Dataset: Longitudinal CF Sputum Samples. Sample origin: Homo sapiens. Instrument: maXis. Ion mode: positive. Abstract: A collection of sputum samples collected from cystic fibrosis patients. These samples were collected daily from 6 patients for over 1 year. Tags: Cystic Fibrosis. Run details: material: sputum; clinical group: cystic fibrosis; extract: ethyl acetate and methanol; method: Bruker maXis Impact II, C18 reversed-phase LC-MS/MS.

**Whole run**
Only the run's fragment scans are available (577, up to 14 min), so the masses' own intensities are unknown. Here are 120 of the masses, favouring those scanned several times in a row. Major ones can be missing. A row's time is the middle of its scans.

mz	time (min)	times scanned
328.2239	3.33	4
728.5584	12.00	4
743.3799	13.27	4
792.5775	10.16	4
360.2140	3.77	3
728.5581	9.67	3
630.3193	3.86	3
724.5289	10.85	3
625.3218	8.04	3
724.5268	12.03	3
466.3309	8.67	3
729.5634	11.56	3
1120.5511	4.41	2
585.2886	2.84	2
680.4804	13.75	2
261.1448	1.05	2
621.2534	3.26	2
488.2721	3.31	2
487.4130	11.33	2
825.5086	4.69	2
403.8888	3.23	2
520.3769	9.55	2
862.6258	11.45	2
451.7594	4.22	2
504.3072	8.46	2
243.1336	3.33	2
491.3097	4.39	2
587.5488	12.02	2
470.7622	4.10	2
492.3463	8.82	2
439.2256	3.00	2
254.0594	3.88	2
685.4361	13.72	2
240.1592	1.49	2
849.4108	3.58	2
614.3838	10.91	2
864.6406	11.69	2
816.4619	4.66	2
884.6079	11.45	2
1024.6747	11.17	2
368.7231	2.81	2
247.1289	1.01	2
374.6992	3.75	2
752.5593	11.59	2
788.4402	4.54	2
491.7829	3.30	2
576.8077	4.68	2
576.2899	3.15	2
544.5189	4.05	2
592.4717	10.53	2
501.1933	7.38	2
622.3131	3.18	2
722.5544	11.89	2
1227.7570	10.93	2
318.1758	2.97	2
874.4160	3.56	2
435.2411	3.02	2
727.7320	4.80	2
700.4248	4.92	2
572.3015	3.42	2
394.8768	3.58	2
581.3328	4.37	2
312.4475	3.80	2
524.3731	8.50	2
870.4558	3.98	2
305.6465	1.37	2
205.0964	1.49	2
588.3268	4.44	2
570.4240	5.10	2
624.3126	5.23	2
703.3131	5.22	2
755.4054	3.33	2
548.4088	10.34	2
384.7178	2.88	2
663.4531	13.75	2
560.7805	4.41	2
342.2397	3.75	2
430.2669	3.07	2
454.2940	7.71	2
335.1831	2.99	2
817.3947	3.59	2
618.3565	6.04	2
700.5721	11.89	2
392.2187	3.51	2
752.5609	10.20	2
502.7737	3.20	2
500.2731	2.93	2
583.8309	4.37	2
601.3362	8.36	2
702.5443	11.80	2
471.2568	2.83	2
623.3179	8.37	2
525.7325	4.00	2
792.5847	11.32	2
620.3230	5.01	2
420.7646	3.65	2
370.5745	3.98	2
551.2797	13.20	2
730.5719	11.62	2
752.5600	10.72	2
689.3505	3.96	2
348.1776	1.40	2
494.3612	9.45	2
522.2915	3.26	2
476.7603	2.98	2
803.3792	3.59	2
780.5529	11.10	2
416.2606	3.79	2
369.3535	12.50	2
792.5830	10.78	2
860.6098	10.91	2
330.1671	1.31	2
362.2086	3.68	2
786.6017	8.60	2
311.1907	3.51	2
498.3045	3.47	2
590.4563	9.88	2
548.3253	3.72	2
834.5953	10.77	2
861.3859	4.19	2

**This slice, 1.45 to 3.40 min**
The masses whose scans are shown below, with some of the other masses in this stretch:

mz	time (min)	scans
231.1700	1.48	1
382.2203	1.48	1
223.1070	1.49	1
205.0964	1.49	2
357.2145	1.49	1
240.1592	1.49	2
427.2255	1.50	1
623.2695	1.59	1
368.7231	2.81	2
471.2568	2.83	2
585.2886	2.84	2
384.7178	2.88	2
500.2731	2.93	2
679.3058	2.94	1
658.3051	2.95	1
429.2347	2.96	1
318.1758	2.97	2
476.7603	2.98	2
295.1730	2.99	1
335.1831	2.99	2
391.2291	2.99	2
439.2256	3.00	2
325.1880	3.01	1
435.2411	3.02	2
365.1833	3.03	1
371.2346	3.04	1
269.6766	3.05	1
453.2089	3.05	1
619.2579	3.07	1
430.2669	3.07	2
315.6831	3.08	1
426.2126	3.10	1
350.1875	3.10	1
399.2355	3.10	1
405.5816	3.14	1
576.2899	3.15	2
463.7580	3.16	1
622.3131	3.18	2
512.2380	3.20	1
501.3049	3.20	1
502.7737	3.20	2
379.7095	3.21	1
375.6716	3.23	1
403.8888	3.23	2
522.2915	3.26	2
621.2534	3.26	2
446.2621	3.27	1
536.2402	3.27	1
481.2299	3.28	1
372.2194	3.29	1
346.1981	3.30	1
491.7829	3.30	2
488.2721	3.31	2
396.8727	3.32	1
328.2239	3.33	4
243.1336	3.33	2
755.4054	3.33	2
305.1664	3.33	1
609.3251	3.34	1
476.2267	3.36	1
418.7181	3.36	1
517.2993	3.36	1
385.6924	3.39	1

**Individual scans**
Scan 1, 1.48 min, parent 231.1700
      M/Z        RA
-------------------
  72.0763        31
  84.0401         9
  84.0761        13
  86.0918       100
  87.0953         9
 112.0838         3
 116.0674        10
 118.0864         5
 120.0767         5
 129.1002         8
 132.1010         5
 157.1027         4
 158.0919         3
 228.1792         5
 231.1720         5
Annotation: Likely formula C11H22N2O3 ([M+H]+, ion C11H23N2O3+). Some main peaks are unassigned, so the spectrum may be mixed.

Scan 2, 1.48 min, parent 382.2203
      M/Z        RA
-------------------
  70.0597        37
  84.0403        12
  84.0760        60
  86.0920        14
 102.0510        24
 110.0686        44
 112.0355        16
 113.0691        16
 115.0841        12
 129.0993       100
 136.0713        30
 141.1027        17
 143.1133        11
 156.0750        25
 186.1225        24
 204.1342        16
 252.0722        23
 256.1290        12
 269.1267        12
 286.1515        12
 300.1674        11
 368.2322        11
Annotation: Fragments with one fitting formula: 141.1027 C7H13N2O+.

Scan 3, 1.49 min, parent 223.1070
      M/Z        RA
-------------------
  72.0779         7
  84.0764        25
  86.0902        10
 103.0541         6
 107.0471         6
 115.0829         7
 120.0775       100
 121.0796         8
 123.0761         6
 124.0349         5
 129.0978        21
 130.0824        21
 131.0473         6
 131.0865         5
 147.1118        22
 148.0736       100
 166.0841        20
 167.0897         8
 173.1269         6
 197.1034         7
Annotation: Composition C11H15N2O3+; not identified further. A better scan would help confirm this. Some main peaks are unassigned, so the spectrum may be mixed.

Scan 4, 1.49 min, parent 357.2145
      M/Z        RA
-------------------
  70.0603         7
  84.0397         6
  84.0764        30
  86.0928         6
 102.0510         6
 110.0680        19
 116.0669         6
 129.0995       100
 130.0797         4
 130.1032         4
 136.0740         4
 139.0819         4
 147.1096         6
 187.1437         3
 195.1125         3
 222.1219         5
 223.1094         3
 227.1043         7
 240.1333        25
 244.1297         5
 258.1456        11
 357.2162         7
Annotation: Tentative composition C16H29N4O5+. A better scan would help confirm this.

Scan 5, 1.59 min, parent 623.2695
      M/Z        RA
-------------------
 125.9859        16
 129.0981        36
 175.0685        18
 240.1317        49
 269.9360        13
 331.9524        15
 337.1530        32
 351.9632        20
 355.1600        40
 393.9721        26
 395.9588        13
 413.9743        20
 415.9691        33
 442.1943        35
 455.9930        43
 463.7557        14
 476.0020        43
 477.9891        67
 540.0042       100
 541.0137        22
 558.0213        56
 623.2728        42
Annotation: Tentative composition C27H39N6O11+.

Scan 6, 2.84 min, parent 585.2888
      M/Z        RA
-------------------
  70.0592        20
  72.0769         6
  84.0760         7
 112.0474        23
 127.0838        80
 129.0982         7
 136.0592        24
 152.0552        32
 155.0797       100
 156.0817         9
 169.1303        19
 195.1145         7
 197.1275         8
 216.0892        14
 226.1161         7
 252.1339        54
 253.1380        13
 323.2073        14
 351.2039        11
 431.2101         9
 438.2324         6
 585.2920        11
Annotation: Likely formula C25H40N6O10 ([M+H]+, ion C25H41N6O10+). Estimated probability 0.72.
Assigned peaks: 585.2920 C25H41N6O10+ (precursor); 351.2039 C22H27N2O2+; 323.2073 C16H27N4O3+; 252.1339 C12H18N3O3+; 216.0892 C12H12N2O2+•; 197.1275 C10H17N2O2+; 155.0797 C5H9N5O+•; 136.0592 C4H10NO4+
Chance of each structure for C25H40N6O10 [M+H]+: CC(C)C(NC(=O)C1CCCN1C(=O)C1CCCN1C(=O)CN)C(=O)NC(CO)C(=O)NC(CCC(=O)O)C(=O)O (in silico) 0.18; none of these 0.82

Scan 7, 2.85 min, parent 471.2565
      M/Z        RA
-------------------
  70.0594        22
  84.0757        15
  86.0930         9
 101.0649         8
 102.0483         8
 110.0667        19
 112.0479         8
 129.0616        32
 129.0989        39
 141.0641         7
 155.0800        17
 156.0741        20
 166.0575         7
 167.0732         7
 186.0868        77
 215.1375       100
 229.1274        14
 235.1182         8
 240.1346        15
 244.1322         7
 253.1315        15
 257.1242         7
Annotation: Likely formula C20H34N6O7 ([M+H]+, ion C20H35N6O7+). Estimated probability 0.74.
Assigned peaks: 257.1242 C10H17N4O4+; 244.1322 C15H18NO2+; 229.1274 C9H17N4O3+; 215.1375 C10H19N2O3+; 186.0868 C7H12N3O3+; 155.0800 C7H11N2O2+

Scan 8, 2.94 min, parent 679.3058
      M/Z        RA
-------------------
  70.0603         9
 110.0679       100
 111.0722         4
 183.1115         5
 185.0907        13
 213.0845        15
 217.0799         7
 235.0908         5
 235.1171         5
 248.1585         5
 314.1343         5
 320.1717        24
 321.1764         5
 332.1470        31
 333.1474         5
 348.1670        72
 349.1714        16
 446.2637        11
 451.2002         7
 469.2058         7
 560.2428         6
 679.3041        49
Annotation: Tentative composition C29H43N8O11+. Estimated probability 0.65.
Assigned peaks: 679.3041 C29H43N8O11+ (precursor); 560.2428 C25H34N7O8+; 451.2002 C17H31N4O10+; 320.1717 C15H22N5O3+; 235.0908 C8H15N2O6+; 185.0907 C8H13N2O3+; 183.1115 C9H15N2O2+
Chance of each structure for C29H42N8O11 [M+H]+: CC(C)C(NC(=O)C1CCC(=O)N1)C(=O)NC(Cc1cnc[nH]1)C(=O)N1CCCC1C(=O)NC(CC(=O)O)C(=O)NC(C(=O)O)C(C)O (in silico) 0.11; none of these 0.89

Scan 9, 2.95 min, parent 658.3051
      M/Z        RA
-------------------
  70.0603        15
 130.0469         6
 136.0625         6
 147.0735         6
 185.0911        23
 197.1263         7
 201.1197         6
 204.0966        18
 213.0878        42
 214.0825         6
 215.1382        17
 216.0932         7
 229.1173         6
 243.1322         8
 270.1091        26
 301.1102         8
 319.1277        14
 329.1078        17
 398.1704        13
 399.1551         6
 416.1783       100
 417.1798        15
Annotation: Tentatively CC(C)CC(NC(=O)C(N)CCC(=O)O)C(=O)N1CCCC1C(=O)NC(CC(=O)O)C(=O)NCC(=O)NC(CCC(N)=O)C(=O)O or a related isomer (C27H43N7O12, [M+H]+). Estimated probability 0.51. Likely class: Polypeptides.
Assigned peaks: 243.1322 C11H19N2O4+; 229.1173 C10H17N2O4+; 215.1382 C10H19N2O3+; 213.0878 C10H9N6+; 204.0966 C7H14N3O4+; 185.0911 C8H13N2O3+
Chance of each structure for C27H43N7O12 [M+H]+: CC(C)CC(NC(=O)C(N)CCC(=O)O)C(=O)N1CCCC1C(=O)NC(CC(=O)O)C(=O)NCC(=O)NC(CCC(N)=O)C(=O)O 0.13; CCC(C)C(NC(=O)C(N)CCC(=O)O)C(=O)N1CCCC1C(=O)NC(CC(=O)O)C(=O)NCC(=O)NC(CCC(N)=O)C(=O)O (in silico) 0.06; none of these 0.81

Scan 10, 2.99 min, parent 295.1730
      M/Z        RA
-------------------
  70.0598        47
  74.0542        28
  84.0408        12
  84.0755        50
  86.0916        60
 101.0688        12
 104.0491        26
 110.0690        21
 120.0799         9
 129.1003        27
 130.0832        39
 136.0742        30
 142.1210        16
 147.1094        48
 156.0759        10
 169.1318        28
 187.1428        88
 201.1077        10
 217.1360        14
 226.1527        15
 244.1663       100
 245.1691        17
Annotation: Fragments with one fitting formula: 156.0759 C6H10N3O2+.

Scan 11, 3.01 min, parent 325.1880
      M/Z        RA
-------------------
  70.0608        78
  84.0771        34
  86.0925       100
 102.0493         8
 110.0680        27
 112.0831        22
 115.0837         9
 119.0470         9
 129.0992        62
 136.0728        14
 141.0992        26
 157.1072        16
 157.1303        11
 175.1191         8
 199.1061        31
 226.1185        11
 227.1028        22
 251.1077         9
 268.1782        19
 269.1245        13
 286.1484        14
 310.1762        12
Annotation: Mass differences fit C4H8 to 269.1245.

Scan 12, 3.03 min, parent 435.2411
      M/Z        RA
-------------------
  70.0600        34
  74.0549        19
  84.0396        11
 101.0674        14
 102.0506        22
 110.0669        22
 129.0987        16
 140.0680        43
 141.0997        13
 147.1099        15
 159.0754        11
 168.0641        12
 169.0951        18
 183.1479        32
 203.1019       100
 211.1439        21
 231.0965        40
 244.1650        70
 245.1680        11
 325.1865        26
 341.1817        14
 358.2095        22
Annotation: Probably not a sample metabolite as such: magnesium adduct ion, MgC15H38N3O8Na+. Estimated probability 0.59.

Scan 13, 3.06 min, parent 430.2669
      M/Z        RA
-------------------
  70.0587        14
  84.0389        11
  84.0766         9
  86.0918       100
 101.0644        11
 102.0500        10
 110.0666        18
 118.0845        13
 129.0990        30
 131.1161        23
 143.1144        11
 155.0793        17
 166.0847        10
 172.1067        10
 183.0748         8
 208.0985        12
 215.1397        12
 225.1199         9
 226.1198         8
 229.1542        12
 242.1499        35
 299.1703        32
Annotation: Tentative composition C19H36N5O6+.

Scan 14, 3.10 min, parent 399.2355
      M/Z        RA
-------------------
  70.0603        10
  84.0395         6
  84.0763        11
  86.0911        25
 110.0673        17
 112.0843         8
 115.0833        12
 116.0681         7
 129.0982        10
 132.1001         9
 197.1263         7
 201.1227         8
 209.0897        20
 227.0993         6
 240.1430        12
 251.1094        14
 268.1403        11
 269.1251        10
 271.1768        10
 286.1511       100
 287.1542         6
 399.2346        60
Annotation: Likely formula C17H30N6O5 ([M+H]+, ion C17H31N6O5+). A better scan would help confirm this. Estimated probability 0.71.
Assigned peaks: 399.2346 C17H31N6O5+ (precursor); 268.1403 C11H18N5O3+; 251.1094 C6H15N6O5+; 209.0897 C8H11N5O2+•; 201.1227 C9H17N2O3+

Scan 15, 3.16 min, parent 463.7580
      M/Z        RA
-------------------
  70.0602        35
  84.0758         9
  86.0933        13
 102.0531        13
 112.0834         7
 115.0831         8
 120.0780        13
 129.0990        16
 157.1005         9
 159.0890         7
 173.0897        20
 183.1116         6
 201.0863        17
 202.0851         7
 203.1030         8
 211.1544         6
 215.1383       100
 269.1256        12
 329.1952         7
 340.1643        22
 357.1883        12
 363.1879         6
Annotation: Fragments with one fitting formula: 157.1005 C12H13+.

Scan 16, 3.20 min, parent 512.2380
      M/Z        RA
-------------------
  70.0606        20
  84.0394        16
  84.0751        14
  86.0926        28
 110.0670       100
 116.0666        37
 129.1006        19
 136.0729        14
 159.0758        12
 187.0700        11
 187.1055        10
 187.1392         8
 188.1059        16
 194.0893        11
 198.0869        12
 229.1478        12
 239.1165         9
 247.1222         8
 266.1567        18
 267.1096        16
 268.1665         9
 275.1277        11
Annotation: Fragments with one fitting formula: 159.0758 C6H11N2O3+.

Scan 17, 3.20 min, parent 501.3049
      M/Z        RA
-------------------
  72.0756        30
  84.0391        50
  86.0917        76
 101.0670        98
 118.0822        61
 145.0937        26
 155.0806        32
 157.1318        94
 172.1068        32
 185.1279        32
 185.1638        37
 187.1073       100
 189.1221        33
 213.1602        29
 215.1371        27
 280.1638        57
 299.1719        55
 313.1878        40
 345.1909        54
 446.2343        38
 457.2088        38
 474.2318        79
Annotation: Fragments with one fitting formula: 172.1068 C7H14N3O2+.

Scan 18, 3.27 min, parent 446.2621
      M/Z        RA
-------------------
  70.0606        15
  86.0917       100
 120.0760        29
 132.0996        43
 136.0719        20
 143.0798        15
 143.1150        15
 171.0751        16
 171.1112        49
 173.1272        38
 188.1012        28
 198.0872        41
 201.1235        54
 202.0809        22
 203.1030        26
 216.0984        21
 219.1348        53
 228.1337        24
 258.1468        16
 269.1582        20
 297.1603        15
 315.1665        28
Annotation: Tentative composition C19H36N5O7+. Estimated probability 0.69.
Assigned peaks: 297.1603 C18H21N2O2+; 258.1468 C16H20NO2+; 228.1337 C10H18N3O3+; 219.1348 C12H17N3O+•; 203.1030 C8H15N2O4+; 202.0809 C7H12N3O4+; 201.1235 C9H17N2O3+; 198.0872 C8H12N3O3+; 188.1012 C7H14N3O3+; 173.1272 C8H17N2O2+; 171.0751 C7H11N2O3+; 136.0719 C3H10N3O3+

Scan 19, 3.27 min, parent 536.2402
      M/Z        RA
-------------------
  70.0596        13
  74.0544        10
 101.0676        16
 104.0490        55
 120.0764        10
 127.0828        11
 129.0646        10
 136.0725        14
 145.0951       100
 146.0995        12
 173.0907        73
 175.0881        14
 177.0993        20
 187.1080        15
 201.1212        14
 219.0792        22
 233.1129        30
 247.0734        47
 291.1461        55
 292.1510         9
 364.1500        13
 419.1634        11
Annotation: Tentative composition C21H38N5O9S+. Estimated probability 0.50.
Assigned peaks: 419.1634 C15H25N5O9+•; 291.1461 C11H23N4O3S+; 233.1129 C9H17N2O5+; 187.1080 C8H15N2O3+; 173.0907 C7H13N2O3+; 129.0646 C5H9N2O2+; 104.0490 C7H6N+

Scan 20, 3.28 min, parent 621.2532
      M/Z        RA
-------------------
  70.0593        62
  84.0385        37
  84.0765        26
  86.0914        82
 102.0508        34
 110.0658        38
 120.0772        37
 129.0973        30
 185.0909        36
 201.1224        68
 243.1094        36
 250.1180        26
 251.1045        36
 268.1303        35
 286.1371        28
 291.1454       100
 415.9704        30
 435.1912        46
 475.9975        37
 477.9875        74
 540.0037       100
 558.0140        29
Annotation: Tentative composition C27H37N6O11+. Estimated probability 0.90. Likely class: Polypeptides. A better scan would help confirm this.
Assigned peaks: 435.1912 C25H27N2O5+; 250.1180 C12H16N3O3+; 201.1224 C9H17N2O3+; 185.0909 C8H13N2O3+

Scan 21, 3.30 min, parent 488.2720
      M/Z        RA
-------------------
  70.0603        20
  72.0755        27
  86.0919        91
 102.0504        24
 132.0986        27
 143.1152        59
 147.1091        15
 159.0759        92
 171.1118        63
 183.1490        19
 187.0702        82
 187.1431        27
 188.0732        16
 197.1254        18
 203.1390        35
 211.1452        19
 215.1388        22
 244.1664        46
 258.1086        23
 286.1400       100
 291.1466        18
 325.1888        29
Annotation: Tentative composition C21H38N5O8+. Estimated probability 0.65.
Assigned peaks: 325.1888 C20H25N2O2+; 291.1466 C16H21NO4+•; 258.1086 C10H16N3O5+; 215.1388 C10H19N2O3+; 203.1390 C9H19N2O3+; 197.1254 C8H15N5O+•; 187.1431 C9H19N2O2+; 187.0702 C7H11N2O4+; 183.1490 C10H19N2O+; 171.1118 C8H15N2O2+; 159.0759 C6H11N2O3+

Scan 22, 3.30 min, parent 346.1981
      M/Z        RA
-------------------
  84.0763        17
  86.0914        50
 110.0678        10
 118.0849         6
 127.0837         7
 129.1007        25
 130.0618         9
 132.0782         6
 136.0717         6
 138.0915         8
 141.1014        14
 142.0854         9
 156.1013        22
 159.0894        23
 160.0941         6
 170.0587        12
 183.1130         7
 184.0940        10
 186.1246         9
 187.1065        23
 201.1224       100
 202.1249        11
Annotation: Likely formula C15H27N3O6 ([M+H]+, ion C15H28N3O6+). Estimated probability 0.95.
Assigned peaks: 201.1224 C9H17N2O3+; 187.1065 C8H15N2O3+; 183.1130 C9H15N2O2+; 170.0587 C11H8NO+; 156.1013 C8H14NO2+; 142.0854 C7H12NO2+; 141.1014 C7H13N2O+; 138.0915 C8H12NO+; 136.0717 C3H10N3O3+; 118.0849 C5H12NO2+
Chance of each structure for C15H27N3O6 [M+H]+: Asp-Ile-Val, CCC(C)C(NC(=O)C(N)CC(=O)O)C(=O)NC(C(=O)O)C(C)C 0.15; Asp-Leu-Val, CC(C)CC(NC(=O)C(N)CC(=O)O)C(=O)NC(C(=O)O)C(C)C 0.12; none of these 0.73

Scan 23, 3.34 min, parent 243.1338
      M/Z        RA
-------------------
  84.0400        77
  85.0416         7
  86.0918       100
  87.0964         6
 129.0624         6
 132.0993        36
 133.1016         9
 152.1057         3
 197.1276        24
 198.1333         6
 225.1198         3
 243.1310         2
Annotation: Tentative composition C11H19N2O4+. A better scan would help confirm this. Some main peaks are unassigned, so the spectrum may be mixed.

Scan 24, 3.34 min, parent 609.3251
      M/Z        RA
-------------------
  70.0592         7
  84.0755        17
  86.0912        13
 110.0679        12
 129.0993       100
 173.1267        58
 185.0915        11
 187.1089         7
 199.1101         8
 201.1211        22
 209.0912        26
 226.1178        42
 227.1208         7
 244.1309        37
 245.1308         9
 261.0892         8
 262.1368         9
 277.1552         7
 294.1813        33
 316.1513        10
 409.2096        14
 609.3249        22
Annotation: Likely formula C28H44N6O9 ([M+H]+, ion C28H45N6O9+). Estimated probability 0.96.
Assigned peaks: 609.3249 C28H45N6O9+ (precursor); 409.2096 C21H31NO7+•; 277.1552 C15H21N2O3+; 261.0892 C18H13O2+; 245.1308 C19H17+; 226.1178 C10H16N3O3+; 209.0912 C10H13N2O3+; 199.1101 C14H15O+; 185.0915 C8H13N2O3+
Chance of each structure for C28H44N6O9 [M+H]+: CC(C)CC(NC(=O)C(N)CO)C(=O)NC(CC(=O)O)C(=O)NC(CCCCN)C(=O)NC(Cc1ccccc1)C(=O)O (in silico) 0.07; CCC(C)C(NC(=O)C(N)CO)C(=O)NC(CC(=O)O)C(=O)NC(CCCCN)C(=O)NC(Cc1ccccc1)C(=O)O (in silico) 0.06; none of these 0.87

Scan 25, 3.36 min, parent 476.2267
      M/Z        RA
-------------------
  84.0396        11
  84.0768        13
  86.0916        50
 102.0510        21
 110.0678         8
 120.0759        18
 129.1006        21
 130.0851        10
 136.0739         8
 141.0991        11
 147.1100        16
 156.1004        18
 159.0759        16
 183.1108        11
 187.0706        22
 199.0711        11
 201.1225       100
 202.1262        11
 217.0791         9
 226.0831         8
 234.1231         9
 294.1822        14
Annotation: Fragments with one fitting formula: 159.0759 C6H11N2O3+.

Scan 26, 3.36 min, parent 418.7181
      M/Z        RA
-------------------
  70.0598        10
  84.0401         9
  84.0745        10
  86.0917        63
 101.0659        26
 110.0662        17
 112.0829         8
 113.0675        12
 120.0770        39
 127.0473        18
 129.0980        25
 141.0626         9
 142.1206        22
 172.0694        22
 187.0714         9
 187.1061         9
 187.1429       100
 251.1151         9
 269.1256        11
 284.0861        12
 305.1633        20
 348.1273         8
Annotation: No annotation.

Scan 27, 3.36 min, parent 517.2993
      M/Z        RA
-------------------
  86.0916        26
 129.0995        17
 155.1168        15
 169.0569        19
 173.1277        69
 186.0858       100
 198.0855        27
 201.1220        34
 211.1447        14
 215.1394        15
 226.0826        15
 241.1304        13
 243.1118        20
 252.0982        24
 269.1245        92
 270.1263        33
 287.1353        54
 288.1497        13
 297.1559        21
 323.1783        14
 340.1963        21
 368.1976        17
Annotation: Likely formula C22H40N6O8 ([M+H]+, ion C22H41N6O8+). Estimated probability 0.89.
Assigned peaks: 368.1976 C21H26N3O3+; 288.1497 C7H22N5O7+; 269.1245 C11H17N4O4+; 243.1118 C14H15N2O2+; 215.1394 C10H19N2O3+; 201.1220 C9H17N2O3+; 186.0858 C7H12N3O3+; 173.1277 C8H17N2O2+; 155.1168 C8H15N2O+
Chance of each structure for C22H40N6O8 [M+H]+: CC(C)CC(NC(=O)C(NC(=O)C(NC(=O)C(CC(N)=O)NC(=O)C(C)N)C(C)O)C(C)C)C(=O)O 0.10; none of these 0.90

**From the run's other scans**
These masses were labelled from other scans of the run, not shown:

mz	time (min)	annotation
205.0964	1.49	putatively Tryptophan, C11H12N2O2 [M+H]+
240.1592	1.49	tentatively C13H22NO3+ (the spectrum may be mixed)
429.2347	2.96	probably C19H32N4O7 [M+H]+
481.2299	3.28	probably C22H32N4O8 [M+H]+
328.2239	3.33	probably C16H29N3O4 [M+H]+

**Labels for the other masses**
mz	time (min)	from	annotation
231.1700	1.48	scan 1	probably C11H22N2O3 [M+H]+ (the spectrum may be mixed)
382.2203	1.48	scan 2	not assigned
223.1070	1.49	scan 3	probably C11H15N2O3+ (the spectrum may be mixed)
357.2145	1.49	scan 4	tentatively C16H29N4O5+
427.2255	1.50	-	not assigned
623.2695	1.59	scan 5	tentatively C27H39N6O11+
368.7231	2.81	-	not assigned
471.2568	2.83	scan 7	probably C20H34N6O7 [M+H]+
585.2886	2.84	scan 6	probably C25H40N6O10 [M+H]+
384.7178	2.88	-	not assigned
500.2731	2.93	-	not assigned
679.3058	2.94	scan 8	tentatively C29H43N8O11+
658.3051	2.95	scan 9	tentatively CC(C)CC(NC(=O)C(N)CCC(=O)O)C(=O)N1CCCC1C(=O)NC(CC(=O)O)C(=O)NCC(=O)NC(CCC(N)=O)C(=O)O or an isomer, C27H43N7O12 [M+H]+
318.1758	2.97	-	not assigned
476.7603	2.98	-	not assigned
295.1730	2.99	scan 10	not assigned
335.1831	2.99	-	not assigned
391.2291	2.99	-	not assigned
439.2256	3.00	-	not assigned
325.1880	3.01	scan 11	not assigned
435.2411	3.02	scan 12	probably a magnesium adduct ion
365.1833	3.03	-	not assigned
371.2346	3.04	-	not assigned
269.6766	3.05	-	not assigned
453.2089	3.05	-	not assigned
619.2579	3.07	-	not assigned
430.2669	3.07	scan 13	tentatively C19H36N5O6+
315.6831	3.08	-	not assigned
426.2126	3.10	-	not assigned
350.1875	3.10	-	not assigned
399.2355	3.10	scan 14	probably C17H30N6O5 [M+H]+
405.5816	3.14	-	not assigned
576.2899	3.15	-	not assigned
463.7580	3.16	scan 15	not assigned
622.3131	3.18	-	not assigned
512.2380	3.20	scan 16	not assigned
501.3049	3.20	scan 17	not assigned
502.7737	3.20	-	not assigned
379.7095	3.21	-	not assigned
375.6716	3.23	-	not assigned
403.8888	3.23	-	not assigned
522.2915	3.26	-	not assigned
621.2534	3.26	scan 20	tentatively C27H37N6O11+
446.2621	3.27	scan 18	tentatively C19H36N5O7+
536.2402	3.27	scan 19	tentatively C21H38N5O9S+
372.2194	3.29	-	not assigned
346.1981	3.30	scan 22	probably C15H27N3O6 [M+H]+
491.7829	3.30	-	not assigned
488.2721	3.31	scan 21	tentatively C21H38N5O8+
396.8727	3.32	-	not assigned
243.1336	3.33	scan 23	tentatively C11H19N2O4+ (the spectrum may be mixed)
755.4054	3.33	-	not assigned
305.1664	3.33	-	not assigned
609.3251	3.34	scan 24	probably C28H44N6O9 [M+H]+
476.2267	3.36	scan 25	not assigned
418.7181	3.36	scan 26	not assigned
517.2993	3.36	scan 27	probably C22H40N6O8 [M+H]+
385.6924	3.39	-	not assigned